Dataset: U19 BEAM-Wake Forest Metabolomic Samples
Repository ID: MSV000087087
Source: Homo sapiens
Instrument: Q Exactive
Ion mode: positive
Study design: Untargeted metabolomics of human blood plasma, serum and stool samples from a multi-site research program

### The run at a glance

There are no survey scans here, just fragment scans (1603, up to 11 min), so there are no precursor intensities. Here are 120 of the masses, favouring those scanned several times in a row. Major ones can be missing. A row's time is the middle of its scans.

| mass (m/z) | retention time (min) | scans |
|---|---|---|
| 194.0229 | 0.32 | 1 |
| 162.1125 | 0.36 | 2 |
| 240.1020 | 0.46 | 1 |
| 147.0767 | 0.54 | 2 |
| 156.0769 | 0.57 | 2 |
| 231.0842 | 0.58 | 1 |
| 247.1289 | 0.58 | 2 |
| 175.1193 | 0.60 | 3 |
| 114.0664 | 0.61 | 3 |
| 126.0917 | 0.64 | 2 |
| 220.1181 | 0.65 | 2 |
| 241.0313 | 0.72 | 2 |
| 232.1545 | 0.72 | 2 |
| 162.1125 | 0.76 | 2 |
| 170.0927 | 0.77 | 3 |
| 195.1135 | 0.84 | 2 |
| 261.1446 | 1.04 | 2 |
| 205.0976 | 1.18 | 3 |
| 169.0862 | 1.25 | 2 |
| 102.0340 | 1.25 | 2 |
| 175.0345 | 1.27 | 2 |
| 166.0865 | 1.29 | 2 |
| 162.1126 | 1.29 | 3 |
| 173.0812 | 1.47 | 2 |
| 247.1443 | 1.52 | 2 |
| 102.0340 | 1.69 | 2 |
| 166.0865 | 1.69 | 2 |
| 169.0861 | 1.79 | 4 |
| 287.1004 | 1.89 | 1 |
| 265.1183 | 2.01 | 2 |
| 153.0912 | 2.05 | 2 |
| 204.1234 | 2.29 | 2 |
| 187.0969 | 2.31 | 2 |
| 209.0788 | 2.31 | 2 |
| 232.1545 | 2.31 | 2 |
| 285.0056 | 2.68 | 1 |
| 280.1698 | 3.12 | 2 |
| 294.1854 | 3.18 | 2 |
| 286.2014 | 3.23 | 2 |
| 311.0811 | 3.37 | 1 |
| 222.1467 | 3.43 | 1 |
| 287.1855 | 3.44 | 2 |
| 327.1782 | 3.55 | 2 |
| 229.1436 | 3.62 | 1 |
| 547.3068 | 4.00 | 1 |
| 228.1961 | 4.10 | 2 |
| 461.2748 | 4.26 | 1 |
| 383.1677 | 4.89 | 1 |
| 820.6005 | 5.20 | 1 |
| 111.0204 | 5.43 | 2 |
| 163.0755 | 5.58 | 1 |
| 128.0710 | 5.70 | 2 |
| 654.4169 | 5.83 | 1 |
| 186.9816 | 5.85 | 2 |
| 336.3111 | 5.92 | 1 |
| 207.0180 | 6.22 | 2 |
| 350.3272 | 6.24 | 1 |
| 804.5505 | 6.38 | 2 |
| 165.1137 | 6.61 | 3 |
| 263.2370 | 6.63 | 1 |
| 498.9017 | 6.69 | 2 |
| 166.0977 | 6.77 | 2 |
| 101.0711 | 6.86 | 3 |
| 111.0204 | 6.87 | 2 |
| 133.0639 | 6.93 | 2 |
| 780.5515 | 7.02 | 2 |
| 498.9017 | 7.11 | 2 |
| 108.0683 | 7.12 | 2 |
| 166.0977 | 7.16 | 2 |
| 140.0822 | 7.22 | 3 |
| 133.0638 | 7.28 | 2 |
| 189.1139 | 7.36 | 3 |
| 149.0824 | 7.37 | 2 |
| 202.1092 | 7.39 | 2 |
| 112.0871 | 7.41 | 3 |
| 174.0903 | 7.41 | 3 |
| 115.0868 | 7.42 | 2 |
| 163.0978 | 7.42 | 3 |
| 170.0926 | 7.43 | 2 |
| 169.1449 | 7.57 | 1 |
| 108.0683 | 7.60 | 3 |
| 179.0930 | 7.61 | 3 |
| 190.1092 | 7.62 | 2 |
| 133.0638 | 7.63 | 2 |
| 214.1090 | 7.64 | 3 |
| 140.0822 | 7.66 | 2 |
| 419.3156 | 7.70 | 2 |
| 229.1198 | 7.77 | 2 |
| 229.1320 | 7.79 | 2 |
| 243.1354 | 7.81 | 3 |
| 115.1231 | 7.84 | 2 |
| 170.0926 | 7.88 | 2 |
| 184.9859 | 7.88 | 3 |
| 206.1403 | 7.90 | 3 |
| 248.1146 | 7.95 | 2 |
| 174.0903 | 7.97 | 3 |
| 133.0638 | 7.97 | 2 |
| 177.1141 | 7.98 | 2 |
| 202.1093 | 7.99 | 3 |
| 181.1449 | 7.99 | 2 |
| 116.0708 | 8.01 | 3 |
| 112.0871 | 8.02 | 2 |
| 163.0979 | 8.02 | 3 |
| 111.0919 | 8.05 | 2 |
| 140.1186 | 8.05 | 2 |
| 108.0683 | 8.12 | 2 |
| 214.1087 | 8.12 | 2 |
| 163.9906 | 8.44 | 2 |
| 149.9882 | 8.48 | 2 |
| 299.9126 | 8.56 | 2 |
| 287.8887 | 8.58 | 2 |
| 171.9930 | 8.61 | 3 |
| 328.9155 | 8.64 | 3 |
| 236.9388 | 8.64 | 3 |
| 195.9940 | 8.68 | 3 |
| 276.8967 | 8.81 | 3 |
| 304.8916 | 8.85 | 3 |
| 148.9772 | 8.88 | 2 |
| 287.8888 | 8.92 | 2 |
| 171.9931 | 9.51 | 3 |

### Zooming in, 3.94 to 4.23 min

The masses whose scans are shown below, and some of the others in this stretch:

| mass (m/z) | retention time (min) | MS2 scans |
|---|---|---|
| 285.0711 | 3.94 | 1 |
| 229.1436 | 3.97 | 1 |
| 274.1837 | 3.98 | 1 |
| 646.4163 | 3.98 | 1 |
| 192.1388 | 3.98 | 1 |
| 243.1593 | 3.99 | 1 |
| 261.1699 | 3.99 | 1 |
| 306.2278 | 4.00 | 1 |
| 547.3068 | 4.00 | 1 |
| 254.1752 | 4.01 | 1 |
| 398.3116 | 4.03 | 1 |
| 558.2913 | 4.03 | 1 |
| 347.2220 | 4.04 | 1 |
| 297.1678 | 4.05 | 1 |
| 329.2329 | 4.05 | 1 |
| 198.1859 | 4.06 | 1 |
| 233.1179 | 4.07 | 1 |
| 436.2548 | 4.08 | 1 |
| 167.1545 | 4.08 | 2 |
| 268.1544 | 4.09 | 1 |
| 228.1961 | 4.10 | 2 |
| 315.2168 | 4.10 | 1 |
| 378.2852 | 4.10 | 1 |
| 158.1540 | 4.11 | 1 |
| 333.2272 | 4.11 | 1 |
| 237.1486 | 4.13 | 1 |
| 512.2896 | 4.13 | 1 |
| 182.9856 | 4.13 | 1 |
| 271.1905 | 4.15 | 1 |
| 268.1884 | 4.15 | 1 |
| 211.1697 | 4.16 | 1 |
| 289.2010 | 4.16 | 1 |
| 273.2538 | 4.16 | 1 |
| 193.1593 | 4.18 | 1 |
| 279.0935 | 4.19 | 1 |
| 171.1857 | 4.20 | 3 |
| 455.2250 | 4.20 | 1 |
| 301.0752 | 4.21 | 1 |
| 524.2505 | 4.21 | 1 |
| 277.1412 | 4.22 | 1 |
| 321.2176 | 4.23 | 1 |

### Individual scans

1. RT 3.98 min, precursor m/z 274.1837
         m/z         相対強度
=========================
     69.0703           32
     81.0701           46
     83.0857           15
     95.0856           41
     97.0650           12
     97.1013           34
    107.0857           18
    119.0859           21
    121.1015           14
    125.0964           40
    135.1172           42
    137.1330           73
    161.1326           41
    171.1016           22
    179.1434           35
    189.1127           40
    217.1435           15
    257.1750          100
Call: Ion formula C14H28NO2S+; adduct and structure open. A better scan would help confirm this.
Assigned peaks:
69.0703: C5H9+
81.0701: C6H9+
83.0857: C6H11+
95.0856: C7H11+
97.0650: C6H9O+
97.1013: C7H13+
107.0857: C8H11+
119.0859: C9H11+
121.1015: C9H13+
125.0964: C8H13O+
135.1172: C10H15+
137.1330: C10H17+
161.1326: C12H17+
179.1434: C12H19O+

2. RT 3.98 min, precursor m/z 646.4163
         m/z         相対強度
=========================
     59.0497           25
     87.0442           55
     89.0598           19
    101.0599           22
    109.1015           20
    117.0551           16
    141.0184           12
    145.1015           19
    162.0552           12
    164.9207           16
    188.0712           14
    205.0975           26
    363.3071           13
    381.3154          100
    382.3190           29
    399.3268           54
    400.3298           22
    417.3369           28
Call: Ion C33H60NO11+, likely [M+NH4]+ of C33H56O11; structure open.

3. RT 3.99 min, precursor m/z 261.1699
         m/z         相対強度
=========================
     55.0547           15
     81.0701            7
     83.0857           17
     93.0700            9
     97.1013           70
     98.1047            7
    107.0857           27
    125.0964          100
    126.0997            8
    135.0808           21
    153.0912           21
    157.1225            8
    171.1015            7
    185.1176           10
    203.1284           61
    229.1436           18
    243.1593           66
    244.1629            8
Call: Ion C13H25O5+, likely [M+H]+ of C13H24O5; structure open. Likely class: Fatty Acyls.
Structure candidates for C13H24O5 [M+H]+, most likely first:
9-O-(3-hydroxypropyl) 1-O-methyl nonanedioate, COC(=O)CCCCCCCC(=O)OCCCO (in silico) (15%)
9-(4-hydroxybutoxy)-9-oxononanoic acid, O=C(O)CCCCCCCC(=O)OCCCCO (4%)
other (81%)
Assigned peaks:
55.0547: C4H7+
81.0701: C6H9+
83.0857: C6H11+
93.0700: C7H9+
97.1013: C7H13+
107.0857: C8H11+
125.0964: C8H13O+
135.0808: C9H11O+
157.1225: C9H17O2+
171.1015: C9H15O3+
185.1176: C10H17O3+
203.1284: C10H19O4+
229.1436: C12H21O4+
243.1593: C13H23O4+

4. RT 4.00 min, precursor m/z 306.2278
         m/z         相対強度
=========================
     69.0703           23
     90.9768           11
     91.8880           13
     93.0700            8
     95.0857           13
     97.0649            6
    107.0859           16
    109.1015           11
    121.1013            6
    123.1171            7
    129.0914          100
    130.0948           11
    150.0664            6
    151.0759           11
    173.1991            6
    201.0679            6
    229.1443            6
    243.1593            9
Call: Ion C15H32NO5+, likely [M+NH4]+ of C15H28O5; structure open. A better scan would help confirm this.
Structure candidates for C15H28O5 [M+NH4]+, most likely first:
neopentyl glycol sebacate, CC(C)(CO)COC(=O)CCCCCCCCC(=O)O (39%)
other (61%)
Assigned peaks:
69.0703: C5H9+
93.0700: C7H9+
95.0857: C7H11+
97.0649: C6H9O+
107.0859: C8H11+
109.1015: C8H13+
121.1013: C9H13+
123.1171: C9H15+
129.0914: C7H13O2+
151.0759: C9H11O2+
229.1443: C12H21O4+
243.1593: C13H23O4+

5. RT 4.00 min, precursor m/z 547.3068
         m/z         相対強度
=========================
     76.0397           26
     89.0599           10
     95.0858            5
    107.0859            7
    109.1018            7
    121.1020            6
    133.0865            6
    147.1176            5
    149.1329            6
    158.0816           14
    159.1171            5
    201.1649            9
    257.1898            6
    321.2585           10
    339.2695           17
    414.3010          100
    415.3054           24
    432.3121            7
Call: Ion formula probably C26H47N2O8S+.

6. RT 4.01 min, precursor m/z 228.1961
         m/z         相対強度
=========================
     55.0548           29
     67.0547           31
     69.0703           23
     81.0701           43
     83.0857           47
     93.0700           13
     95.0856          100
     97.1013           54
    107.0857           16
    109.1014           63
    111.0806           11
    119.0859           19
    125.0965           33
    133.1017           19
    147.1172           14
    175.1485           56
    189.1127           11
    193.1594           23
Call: Ion formula C13H26NO2+; adduct and structure open. Likely class: Fatty Acyls.
Assigned peaks:
55.0548: C4H7+
67.0547: C5H7+
69.0703: C5H9+
81.0701: C6H9+
83.0857: C6H11+
93.0700: C7H9+
95.0856: C7H11+
97.1013: C7H13+
107.0857: C8H11+
109.1014: C8H13+
111.0806: C7H11O+
119.0859: C9H11+
125.0965: C8H13O+
133.1017: C10H13+
147.1172: C11H15+
175.1485: C13H19+
193.1594: C13H21O+

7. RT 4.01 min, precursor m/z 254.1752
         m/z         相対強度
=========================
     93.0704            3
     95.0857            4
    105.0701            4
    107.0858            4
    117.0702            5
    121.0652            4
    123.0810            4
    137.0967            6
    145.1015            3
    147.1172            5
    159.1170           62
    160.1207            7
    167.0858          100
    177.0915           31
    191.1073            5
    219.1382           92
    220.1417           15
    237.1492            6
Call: Ion C14H24NO3+, likely [M+NH4]+ of C14H20O3; structure open.
Assigned peaks:
117.0702: C9H9+
121.0652: C8H9O+
137.0967: C9H13O+
147.1172: C11H15+
159.1170: C12H15+
177.0915: C11H13O2+
191.1073: C12H15O2+
219.1382: C14H19O2+
237.1492: C14H21O3+

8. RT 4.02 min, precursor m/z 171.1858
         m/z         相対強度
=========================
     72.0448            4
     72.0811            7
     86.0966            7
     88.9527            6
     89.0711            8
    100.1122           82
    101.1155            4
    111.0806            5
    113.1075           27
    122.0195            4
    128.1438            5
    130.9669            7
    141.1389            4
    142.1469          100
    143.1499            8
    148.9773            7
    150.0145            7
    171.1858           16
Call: Ion C10H23N2+, likely [M+H]+ of C10H22N2; structure open.
Structure candidates for C10H22N2 [M+H]+, most likely first:
N,N,N',N'-tetraethylethene-1,2-diamine, CCN(C=CN(CC)CC)CC (17%)
other (83%)
Assigned peaks:
72.0811: C4H10N+
86.0966: C5H12N+
100.1122: C6H14N+
113.1075: C6H13N2+
128.1438: C8H18N+
141.1389: C8H17N2+
171.1858: C10H23N2+ (precursor)

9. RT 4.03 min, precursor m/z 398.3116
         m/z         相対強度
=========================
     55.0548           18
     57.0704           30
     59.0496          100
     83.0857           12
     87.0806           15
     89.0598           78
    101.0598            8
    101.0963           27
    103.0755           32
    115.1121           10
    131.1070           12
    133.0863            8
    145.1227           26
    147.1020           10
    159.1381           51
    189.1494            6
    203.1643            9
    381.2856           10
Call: Ion C19H44NO7+, likely [M+NH4]+ of C19H40O7; structure open.
Structure candidates for C19H40O7 [M+NH4]+, most likely first:
CCCCOCCOCCOCCOCCOCCOCCOCCC (11%)
other (89%)
Assigned peaks:
55.0548: C4H7+
57.0704: C4H9+
59.0496: C3H7O+
83.0857: C6H11+
87.0806: C5H11O+
89.0598: C4H9O2+
101.0598: C5H9O2+
101.0963: C6H13O+
103.0755: C5H11O2+
115.1121: C7H15O+
131.1070: C7H15O2+
133.0863: C6H13O3+
145.1227: C8H17O2+
147.1020: C7H15O3+
159.1381: C9H19O2+
189.1494: C10H21O3+
203.1643: C11H23O3+
381.2856: C19H41O7+

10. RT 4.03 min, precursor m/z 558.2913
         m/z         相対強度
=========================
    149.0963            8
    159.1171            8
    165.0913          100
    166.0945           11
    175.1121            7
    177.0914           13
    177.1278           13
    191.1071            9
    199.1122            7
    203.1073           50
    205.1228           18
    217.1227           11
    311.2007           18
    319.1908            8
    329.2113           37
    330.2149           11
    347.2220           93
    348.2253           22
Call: Ion C27H44NO11+, likely [M+NH4]+ of C27H40O11; structure open.
Assigned peaks:
149.0963: C10H13O+
159.1171: C12H15+
165.0913: C10H13O2+
175.1121: C12H15O+
177.0914: C11H13O2+
177.1278: C12H17O+
191.1071: C12H15O2+
199.1122: C14H15O+
203.1073: C13H15O2+
205.1228: C13H17O2+
217.1227: C14H17O2+
319.1908: C19H27O4+
329.2113: C21H29O3+
347.2220: C21H31O4+

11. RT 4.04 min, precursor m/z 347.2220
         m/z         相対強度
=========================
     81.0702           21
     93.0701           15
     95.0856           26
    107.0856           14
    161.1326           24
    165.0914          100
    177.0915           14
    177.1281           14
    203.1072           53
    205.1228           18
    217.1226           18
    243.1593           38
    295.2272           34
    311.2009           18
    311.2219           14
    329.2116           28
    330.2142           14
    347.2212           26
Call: Ion formula C21H31O4+; adduct and structure open.
Assigned peaks:
81.0702: C6H9+
93.0701: C7H9+
95.0856: C7H11+
107.0856: C8H11+
161.1326: C12H17+
165.0914: C10H13O2+
177.0915: C11H13O2+
177.1281: C12H17O+
203.1072: C13H15O2+
205.1228: C13H17O2+
217.1226: C14H17O2+
243.1593: C13H23O4+
311.2009: C21H27O2+
329.2116: C21H29O3+
347.2212: C21H31O4+ (precursor)

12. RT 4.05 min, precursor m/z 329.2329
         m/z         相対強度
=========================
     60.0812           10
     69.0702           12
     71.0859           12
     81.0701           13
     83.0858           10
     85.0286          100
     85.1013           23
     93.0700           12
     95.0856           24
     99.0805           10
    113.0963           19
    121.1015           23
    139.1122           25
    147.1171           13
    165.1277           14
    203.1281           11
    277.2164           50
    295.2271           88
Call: Tentatively the lipid FA 18:2;O3 (C18H32O5, [M+H]+). A better scan would help confirm this.
Assigned peaks:
69.0702: C5H9+
71.0859: C5H11+
81.0701: C6H9+
83.0858: C6H11+
85.0286: C4H5O2+
85.1013: C6H13+
93.0700: C7H9+
95.0856: C7H11+
99.0805: C6H11O+
113.0963: C7H13O+
121.1015: C9H13+
139.1122: C9H15O+
147.1171: C11H15+
165.1277: C11H17O+
203.1281: C10H19O4+

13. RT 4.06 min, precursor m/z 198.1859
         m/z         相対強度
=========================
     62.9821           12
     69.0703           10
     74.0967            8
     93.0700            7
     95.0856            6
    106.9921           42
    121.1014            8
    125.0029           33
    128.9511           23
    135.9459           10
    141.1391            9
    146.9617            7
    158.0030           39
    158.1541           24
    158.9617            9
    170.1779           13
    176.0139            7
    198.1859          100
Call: Ion formula probably C12H24NO+. This spectrum alone may not be enough to confirm it. Much of the strong signal is not assigned to this ion.

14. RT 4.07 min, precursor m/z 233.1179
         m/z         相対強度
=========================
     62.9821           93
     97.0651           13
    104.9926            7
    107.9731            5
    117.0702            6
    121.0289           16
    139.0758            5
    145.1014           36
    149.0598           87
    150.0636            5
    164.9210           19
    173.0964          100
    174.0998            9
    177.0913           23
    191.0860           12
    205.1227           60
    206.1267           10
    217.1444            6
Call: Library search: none. No formula scored well. Mass differences fit CO to 205.1227, C2H4O2 to 173.0964. Low-mass fragments fit 145.1014 C11H13+, 117.0702 C9H9+, 97.0651 C6H9O+.

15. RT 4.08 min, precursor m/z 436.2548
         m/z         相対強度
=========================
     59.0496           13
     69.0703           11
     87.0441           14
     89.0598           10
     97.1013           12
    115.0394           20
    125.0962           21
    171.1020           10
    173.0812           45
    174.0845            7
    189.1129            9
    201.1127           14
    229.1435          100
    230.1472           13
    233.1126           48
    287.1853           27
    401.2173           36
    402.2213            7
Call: Ion C20H38NO9+, likely [M+NH4]+ of C20H34O9; structure open.
Structure candidates for C20H34O9 [M+NH4]+, most likely first:
O=C(O)CCCCCCCC(=O)OCCCOCCCOC(=O)CCCC(=O)O (in silico) (9%)
CC(COCC(C)OC(=O)CCCC(=O)O)OC(=O)CCCCCCCC(=O)O (in silico) (3%)
other (88%)
Assigned peaks:
59.0496: C3H7O+
69.0703: C5H9+
87.0441: C4H7O2+
89.0598: C4H9O2+
97.1013: C7H13+
115.0394: C5H7O3+
125.0962: C8H13O+
171.1020: C9H15O3+
173.0812: C8H13O4+
189.1129: C9H17O4+
201.1127: C10H17O4+
229.1435: C12H21O4+
287.1853: C15H27O5+
401.2173: C20H33O8+

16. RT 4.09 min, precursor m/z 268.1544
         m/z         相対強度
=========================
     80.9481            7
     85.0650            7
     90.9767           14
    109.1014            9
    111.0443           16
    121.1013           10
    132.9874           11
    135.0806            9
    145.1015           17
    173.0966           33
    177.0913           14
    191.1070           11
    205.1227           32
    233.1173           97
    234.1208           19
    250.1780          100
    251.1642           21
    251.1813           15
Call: Ion C14H22NO4+, likely [M+NH4]+ of C14H18O4; structure open.
Assigned peaks:
85.0650: C5H9O+
109.1014: C8H13+
111.0443: C6H7O2+
121.1013: C9H13+
135.0806: C9H11O+
145.1015: C11H13+
173.0966: C12H13O+
177.0913: C11H13O2+
191.1070: C12H15O2+
205.1227: C13H17O2+
233.1173: C14H17O3+

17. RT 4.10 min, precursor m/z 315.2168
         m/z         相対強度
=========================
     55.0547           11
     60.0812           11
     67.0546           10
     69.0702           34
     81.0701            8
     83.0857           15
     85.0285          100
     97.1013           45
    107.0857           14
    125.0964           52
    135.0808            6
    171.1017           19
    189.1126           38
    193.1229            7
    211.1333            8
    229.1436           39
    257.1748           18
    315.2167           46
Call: Ion formula probably C17H31O5+.
Assigned peaks:
55.0547: C4H7+
67.0546: C5H7+
69.0702: C5H9+
81.0701: C6H9+
83.0857: C6H11+
85.0285: C4H5O2+
97.1013: C7H13+
107.0857: C8H11+
125.0964: C8H13O+
135.0808: C9H11O+
171.1017: C9H15O3+
189.1126: C9H17O4+
211.1333: C12H19O3+
229.1436: C12H21O4+
257.1748: C14H25O4+
315.2167: C17H31O5+ (precursor)

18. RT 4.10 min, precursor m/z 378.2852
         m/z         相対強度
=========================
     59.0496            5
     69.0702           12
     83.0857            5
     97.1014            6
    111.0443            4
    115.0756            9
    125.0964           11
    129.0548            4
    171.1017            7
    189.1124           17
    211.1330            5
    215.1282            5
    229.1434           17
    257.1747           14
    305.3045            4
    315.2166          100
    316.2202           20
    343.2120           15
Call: Ion C19H40NO6+, likely [M+NH4]+ of C19H36O6; structure open.
Structure candidates for C19H36O6 [M+NH4]+, most likely first:
bis(5-hydroxypentyl) nonanedioate, O=C(CCCCCCCC(=O)OCCCCCO)OCCCCCO (18%)
CC(C)(CO)COC(=O)CCCCCCCC(=O)OCC(C)(C)CO (in silico) (3%)
other (79%)
Assigned peaks:
59.0496: C3H7O+
69.0702: C5H9+
83.0857: C6H11+
97.1014: C7H13+
111.0443: C6H7O2+
115.0756: C6H11O2+
125.0964: C8H13O+
129.0548: C6H9O3+
171.1017: C9H15O3+
189.1124: C9H17O4+
315.2166: C17H31O5+

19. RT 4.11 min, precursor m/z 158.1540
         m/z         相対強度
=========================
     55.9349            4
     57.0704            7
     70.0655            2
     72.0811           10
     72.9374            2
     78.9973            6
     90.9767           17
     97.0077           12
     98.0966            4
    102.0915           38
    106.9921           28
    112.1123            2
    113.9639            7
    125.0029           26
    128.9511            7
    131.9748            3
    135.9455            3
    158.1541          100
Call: Ion formula C9H20NO+; adduct and structure open.

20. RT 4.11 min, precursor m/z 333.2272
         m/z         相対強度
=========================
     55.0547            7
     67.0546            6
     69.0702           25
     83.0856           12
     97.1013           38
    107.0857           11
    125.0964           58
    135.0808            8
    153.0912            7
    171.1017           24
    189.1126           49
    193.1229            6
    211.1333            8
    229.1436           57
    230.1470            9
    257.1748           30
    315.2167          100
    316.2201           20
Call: Ion C17H33O6+, likely [M+H]+ of C17H32O6; structure open. Likely class: Fatty Acyls.
Assigned peaks:
55.0547: C4H7+
67.0546: C5H7+
69.0702: C5H9+
83.0856: C6H11+
97.1013: C7H13+
107.0857: C8H11+
125.0964: C8H13O+
135.0808: C9H11O+
153.0912: C9H13O2+
171.1017: C9H15O3+
189.1126: C9H17O4+
229.1436: C12H21O4+
257.1748: C14H25O4+
315.2167: C17H31O5+

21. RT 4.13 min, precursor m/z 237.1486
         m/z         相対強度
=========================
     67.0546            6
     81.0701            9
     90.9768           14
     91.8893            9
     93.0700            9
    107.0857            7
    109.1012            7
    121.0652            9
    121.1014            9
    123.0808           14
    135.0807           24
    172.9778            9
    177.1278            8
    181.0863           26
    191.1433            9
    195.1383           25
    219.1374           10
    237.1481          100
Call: Level 4: C14H21O3+.
Assigned peaks:
67.0546: C5H7+
81.0701: C6H9+
93.0700: C7H9+
107.0857: C8H11+
109.1012: C8H13+
121.0652: C8H9O+
121.1014: C9H13+
123.0808: C8H11O+
135.0807: C9H11O+
177.1278: C12H17O+
181.0863: C10H13O3+
191.1433: C13H19O+
195.1383: C12H19O2+
219.1374: C14H19O2+
237.1481: C14H21O3+ (precursor)

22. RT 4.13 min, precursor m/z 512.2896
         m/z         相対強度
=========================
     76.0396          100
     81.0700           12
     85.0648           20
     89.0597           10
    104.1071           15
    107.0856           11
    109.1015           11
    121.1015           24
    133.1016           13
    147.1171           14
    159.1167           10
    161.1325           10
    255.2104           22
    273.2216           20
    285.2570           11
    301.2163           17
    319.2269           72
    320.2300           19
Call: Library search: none. Ranked ion formulas (unconfirmed): C23H46NO9S+ 0.21. Low-mass fragments fit 161.1325 C12H17+, 159.1167 C12H15+, 147.1171 C11H15+, 133.1016 C10H13+, 121.1015 C9H13+, 109.1015 C8H13+, 107.0856 C8H11+, 104.1071 C5H14NO+, 89.0597 C4H9O2+, 85.0648 C5H9O+, 81.0700 C6H9+, 76.0396 C2H6NO2+. Possible markers: 104.1071 (choline).

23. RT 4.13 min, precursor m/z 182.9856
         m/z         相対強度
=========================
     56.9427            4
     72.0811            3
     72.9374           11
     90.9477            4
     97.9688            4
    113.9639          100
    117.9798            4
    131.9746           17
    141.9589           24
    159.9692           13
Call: Likely inorganic or metal-containing ion.

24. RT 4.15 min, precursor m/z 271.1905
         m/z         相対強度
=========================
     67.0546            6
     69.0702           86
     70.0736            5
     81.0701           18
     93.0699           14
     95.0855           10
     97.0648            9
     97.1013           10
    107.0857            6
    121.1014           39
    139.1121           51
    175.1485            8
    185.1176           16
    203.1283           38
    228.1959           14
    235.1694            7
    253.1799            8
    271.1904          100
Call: Level 3: related to the [M+H]+ ion of 10-Methoxy-10-oxodecanoic acid, COC(=O)CCCCCCCCC(=O)O, with +C4H6 (+54.0470 Da). So [M+H]+ of C15H26O4. The scaffold is a hypothesis.
Assigned peaks:
67.0546: C5H7+
69.0702: C5H9+
81.0701: C6H9+
93.0699: C7H9+
95.0855: C7H11+
97.0648: C6H9O+
97.1013: C7H13+
107.0857: C8H11+
121.1014: C9H13+
139.1121: C9H15O+
175.1485: C13H19+
185.1176: C10H17O3+
203.1283: C10H19O4+
271.1904: C15H27O4+ (precursor)

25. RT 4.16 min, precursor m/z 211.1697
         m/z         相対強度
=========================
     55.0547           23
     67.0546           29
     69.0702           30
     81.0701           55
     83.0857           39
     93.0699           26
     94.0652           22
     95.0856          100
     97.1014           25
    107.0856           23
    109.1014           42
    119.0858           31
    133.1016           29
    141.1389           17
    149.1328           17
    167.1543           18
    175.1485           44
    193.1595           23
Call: Likely the lipid FA 13:1;O (C13H24O3, [M+H-H2O]+).
Assigned peaks:
55.0547: C4H7+
67.0546: C5H7+
69.0702: C5H9+
81.0701: C6H9+
83.0857: C6H11+
93.0699: C7H9+
95.0856: C7H11+
97.1014: C7H13+
107.0856: C8H11+
109.1014: C8H13+
133.1016: C10H13+
149.1328: C11H17+
175.1485: C13H19+
193.1595: C13H21O+

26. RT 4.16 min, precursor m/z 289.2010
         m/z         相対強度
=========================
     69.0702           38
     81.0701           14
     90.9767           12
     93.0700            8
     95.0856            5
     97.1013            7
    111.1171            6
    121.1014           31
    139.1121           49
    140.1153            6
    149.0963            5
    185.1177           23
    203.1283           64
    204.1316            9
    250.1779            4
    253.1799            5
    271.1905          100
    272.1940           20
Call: Tentatively neopentyl glycol sebacate, CC(C)(CO)COC(=O)CCCCCCCCC(=O)O (C15H28O5, [M+H]+).
Structure candidates for C15H28O5 [M+H]+, most likely first:
neopentyl glycol sebacate, CC(C)(CO)COC(=O)CCCCCCCCC(=O)O (50%)
10-(5-hydroxypentoxy)-10-oxodecanoic acid, O=C(O)CCCCCCCCC(=O)OCCCCCO (4%)
10-(4-hydroxypentoxy)-10-oxodecanoic acid, CC(O)CCCOC(=O)CCCCCCCCC(=O)O (4%)
other (42%)
Assigned peaks:
69.0702: C5H9+
81.0701: C6H9+
93.0700: C7H9+
95.0856: C7H11+
97.1013: C7H13+
111.1171: C8H15+
121.1014: C9H13+
139.1121: C9H15O+
149.0963: C10H13O+
185.1177: C10H17O3+
203.1283: C10H19O4+
253.1799: C15H25O3+
271.1905: C15H27O4+

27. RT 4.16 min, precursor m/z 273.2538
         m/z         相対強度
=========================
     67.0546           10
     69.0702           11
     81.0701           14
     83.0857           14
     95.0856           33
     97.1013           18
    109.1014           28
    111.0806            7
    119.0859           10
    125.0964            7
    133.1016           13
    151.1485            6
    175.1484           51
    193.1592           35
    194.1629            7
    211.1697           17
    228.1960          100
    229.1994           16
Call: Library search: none. Ranked ion formulas (unconfirmed): C15H33N2O2+ 0.18. Mass differences fit C2H7N to 228.1960. Low-mass fragments fit 151.1485 C11H19+, 109.1014 C8H13+, 97.1013 C7H13+, 95.0856 C7H11+, 83.0857 C6H11+, 81.0701 C6H9+, 69.0702 C5H9+, 67.0546 C5H7+.

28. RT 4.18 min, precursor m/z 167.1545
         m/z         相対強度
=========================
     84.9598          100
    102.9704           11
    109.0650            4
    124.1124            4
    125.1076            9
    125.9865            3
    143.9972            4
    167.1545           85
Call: Ion formula probably C10H19N2+. This spectrum alone may not be enough to confirm it. Much of the strong signal is not assigned to this ion.

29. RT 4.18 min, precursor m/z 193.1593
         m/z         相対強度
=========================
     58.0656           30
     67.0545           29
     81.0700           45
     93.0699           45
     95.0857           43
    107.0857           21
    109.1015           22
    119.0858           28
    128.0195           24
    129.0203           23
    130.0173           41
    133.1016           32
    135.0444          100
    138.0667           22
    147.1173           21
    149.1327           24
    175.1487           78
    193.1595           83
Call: Appears at about the same time as scan 25, and together they fit one molecule, C13H24O3, as [M+H-H2O]+ there and [M+H-2H2O]+ here. So this ion is probably C13H21O+.
Assigned peaks:
67.0545: C5H7+
81.0700: C6H9+
93.0699: C7H9+
95.0857: C7H11+
107.0857: C8H11+
109.1015: C8H13+
119.0858: C9H11+
133.1016: C10H13+
147.1173: C11H15+
149.1327: C11H17+
175.1487: C13H19+
193.1595: C13H21O+ (precursor)

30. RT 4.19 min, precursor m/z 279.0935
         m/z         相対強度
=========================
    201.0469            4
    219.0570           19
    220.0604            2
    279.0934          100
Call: Ion formula probably C18H16OP+.

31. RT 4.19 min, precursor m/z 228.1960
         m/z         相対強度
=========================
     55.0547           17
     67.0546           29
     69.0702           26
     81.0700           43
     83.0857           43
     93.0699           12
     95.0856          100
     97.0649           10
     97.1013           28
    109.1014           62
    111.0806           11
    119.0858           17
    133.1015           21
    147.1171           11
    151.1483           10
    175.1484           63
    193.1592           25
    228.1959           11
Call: Ion formula C13H26NO2+; adduct and structure open. Likely class: Fatty Acyls.
Assigned peaks:
55.0547: C4H7+
67.0546: C5H7+
69.0702: C5H9+
81.0700: C6H9+
83.0857: C6H11+
93.0699: C7H9+
95.0856: C7H11+
97.0649: C6H9O+
97.1013: C7H13+
109.1014: C8H13+
111.0806: C7H11O+
119.0858: C9H11+
133.1015: C10H13+
147.1171: C11H15+
151.1483: C11H19+
175.1484: C13H19+
193.1592: C13H21O+
228.1959: C13H26NO2+ (precursor)

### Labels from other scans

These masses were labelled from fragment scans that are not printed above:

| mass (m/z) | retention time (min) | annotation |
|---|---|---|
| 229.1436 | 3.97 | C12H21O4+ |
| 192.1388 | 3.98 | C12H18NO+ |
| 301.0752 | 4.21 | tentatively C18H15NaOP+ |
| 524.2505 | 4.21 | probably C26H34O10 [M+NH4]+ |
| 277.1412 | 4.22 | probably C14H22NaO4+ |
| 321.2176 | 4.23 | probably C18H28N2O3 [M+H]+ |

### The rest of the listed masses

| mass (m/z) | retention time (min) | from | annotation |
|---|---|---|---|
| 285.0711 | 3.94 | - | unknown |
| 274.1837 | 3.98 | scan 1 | probably C14H28NO2S+ |
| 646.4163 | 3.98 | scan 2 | probably C33H56O11 [M+NH4]+ |
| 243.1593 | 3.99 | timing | probably [M+H-H2O]+ of the molecule that gives 261.1699 (C13H24O5) |
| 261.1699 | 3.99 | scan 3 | probably C13H24O5 [M+H]+ |
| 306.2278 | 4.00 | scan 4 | probably C15H28O5 [M+NH4]+ |
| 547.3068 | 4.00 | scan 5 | tentatively C26H47N2O8S+ |
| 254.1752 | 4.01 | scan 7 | probably C14H20O3 [M+NH4]+ |
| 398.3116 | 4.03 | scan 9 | probably C19H40O7 [M+NH4]+ |
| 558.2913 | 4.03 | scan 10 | probably C27H40O11 [M+NH4]+ |
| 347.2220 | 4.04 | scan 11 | C21H31O4+ |
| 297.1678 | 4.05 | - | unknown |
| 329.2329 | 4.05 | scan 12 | tentatively FA 18:2;O3, C18H32O5 [M+H]+ |
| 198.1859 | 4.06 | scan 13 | tentatively C12H24NO+ (the spectrum may be mixed) |
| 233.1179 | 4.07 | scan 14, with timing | probably [M+H-H2O]+ of the molecule that gives 268.1544 (C14H18O4) |
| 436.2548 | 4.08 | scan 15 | probably C20H34O9 [M+NH4]+ |
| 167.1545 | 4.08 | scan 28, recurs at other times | tentatively C10H19N2+ (the spectrum may be mixed) (perhaps background, or a peak's tail) |
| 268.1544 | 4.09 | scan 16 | probably C14H18O4 [M+NH4]+ |
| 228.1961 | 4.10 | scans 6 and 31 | C13H26NO2+ |
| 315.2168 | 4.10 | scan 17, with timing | probably [M+H-H2O]+ of the molecule that gives 333.2272 (C17H32O6) |
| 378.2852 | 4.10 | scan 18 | probably C19H36O6 [M+NH4]+ |
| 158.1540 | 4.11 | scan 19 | probably C9H20NO+ |
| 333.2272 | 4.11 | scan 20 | probably C17H32O6 [M+H]+ |
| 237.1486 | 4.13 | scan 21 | C14H21O3+ |
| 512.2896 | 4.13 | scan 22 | unknown |
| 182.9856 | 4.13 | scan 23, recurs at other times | probably an inorganic or metal-containing ion (perhaps background, or a peak's tail) |
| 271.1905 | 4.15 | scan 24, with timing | probably [M+H-H2O]+ of the molecule that gives 289.2010 (tentatively neopentyl glycol sebacate), usually a lab contaminant |
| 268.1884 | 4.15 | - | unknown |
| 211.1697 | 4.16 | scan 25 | likely FA 13:1;O, C13H24O3 [M+H-H2O]+ |
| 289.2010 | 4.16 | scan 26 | tentatively neopentyl glycol sebacate, C15H28O5 [M+H]+, usually a lab contaminant |
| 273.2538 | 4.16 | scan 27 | unknown |
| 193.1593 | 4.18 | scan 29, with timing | probably [M+H-2H2O]+ of the molecule that gives 211.1697 (likely FA 13:1;O) |
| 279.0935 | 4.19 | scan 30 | tentatively C18H16OP+ |
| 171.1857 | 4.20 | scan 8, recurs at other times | probably C10H22N2 [M+H]+ (perhaps background, or a peak's tail) |
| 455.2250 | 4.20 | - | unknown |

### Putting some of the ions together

- At 3.99 min, 2 masses probably come from one molecule, C13H24O5: 261.1699 [M+H]+ and 243.1593 [M+H-H2O]+.
- At 4.09 min, 2 masses probably come from one molecule, C14H18O4: 268.1544 [M+NH4]+ and 233.1179 [M+H-H2O]+.
- At 4.11 min, 2 masses probably come from one molecule, C17H32O6: 333.2272 [M+H]+ and 315.2168 [M+H-H2O]+.
- At 4.16 min, 2 masses probably come from one molecule, likely FA 13:1;O (C13H24O3): 211.1697 [M+H-H2O]+ and 193.1593 [M+H-2H2O]+.
- At 4.16 min, 2 masses probably come from one molecule, tentatively neopentyl glycol sebacate (C15H28O5), usually a lab contaminant: 289.2010 [M+H]+ and 271.1905 [M+H-H2O]+.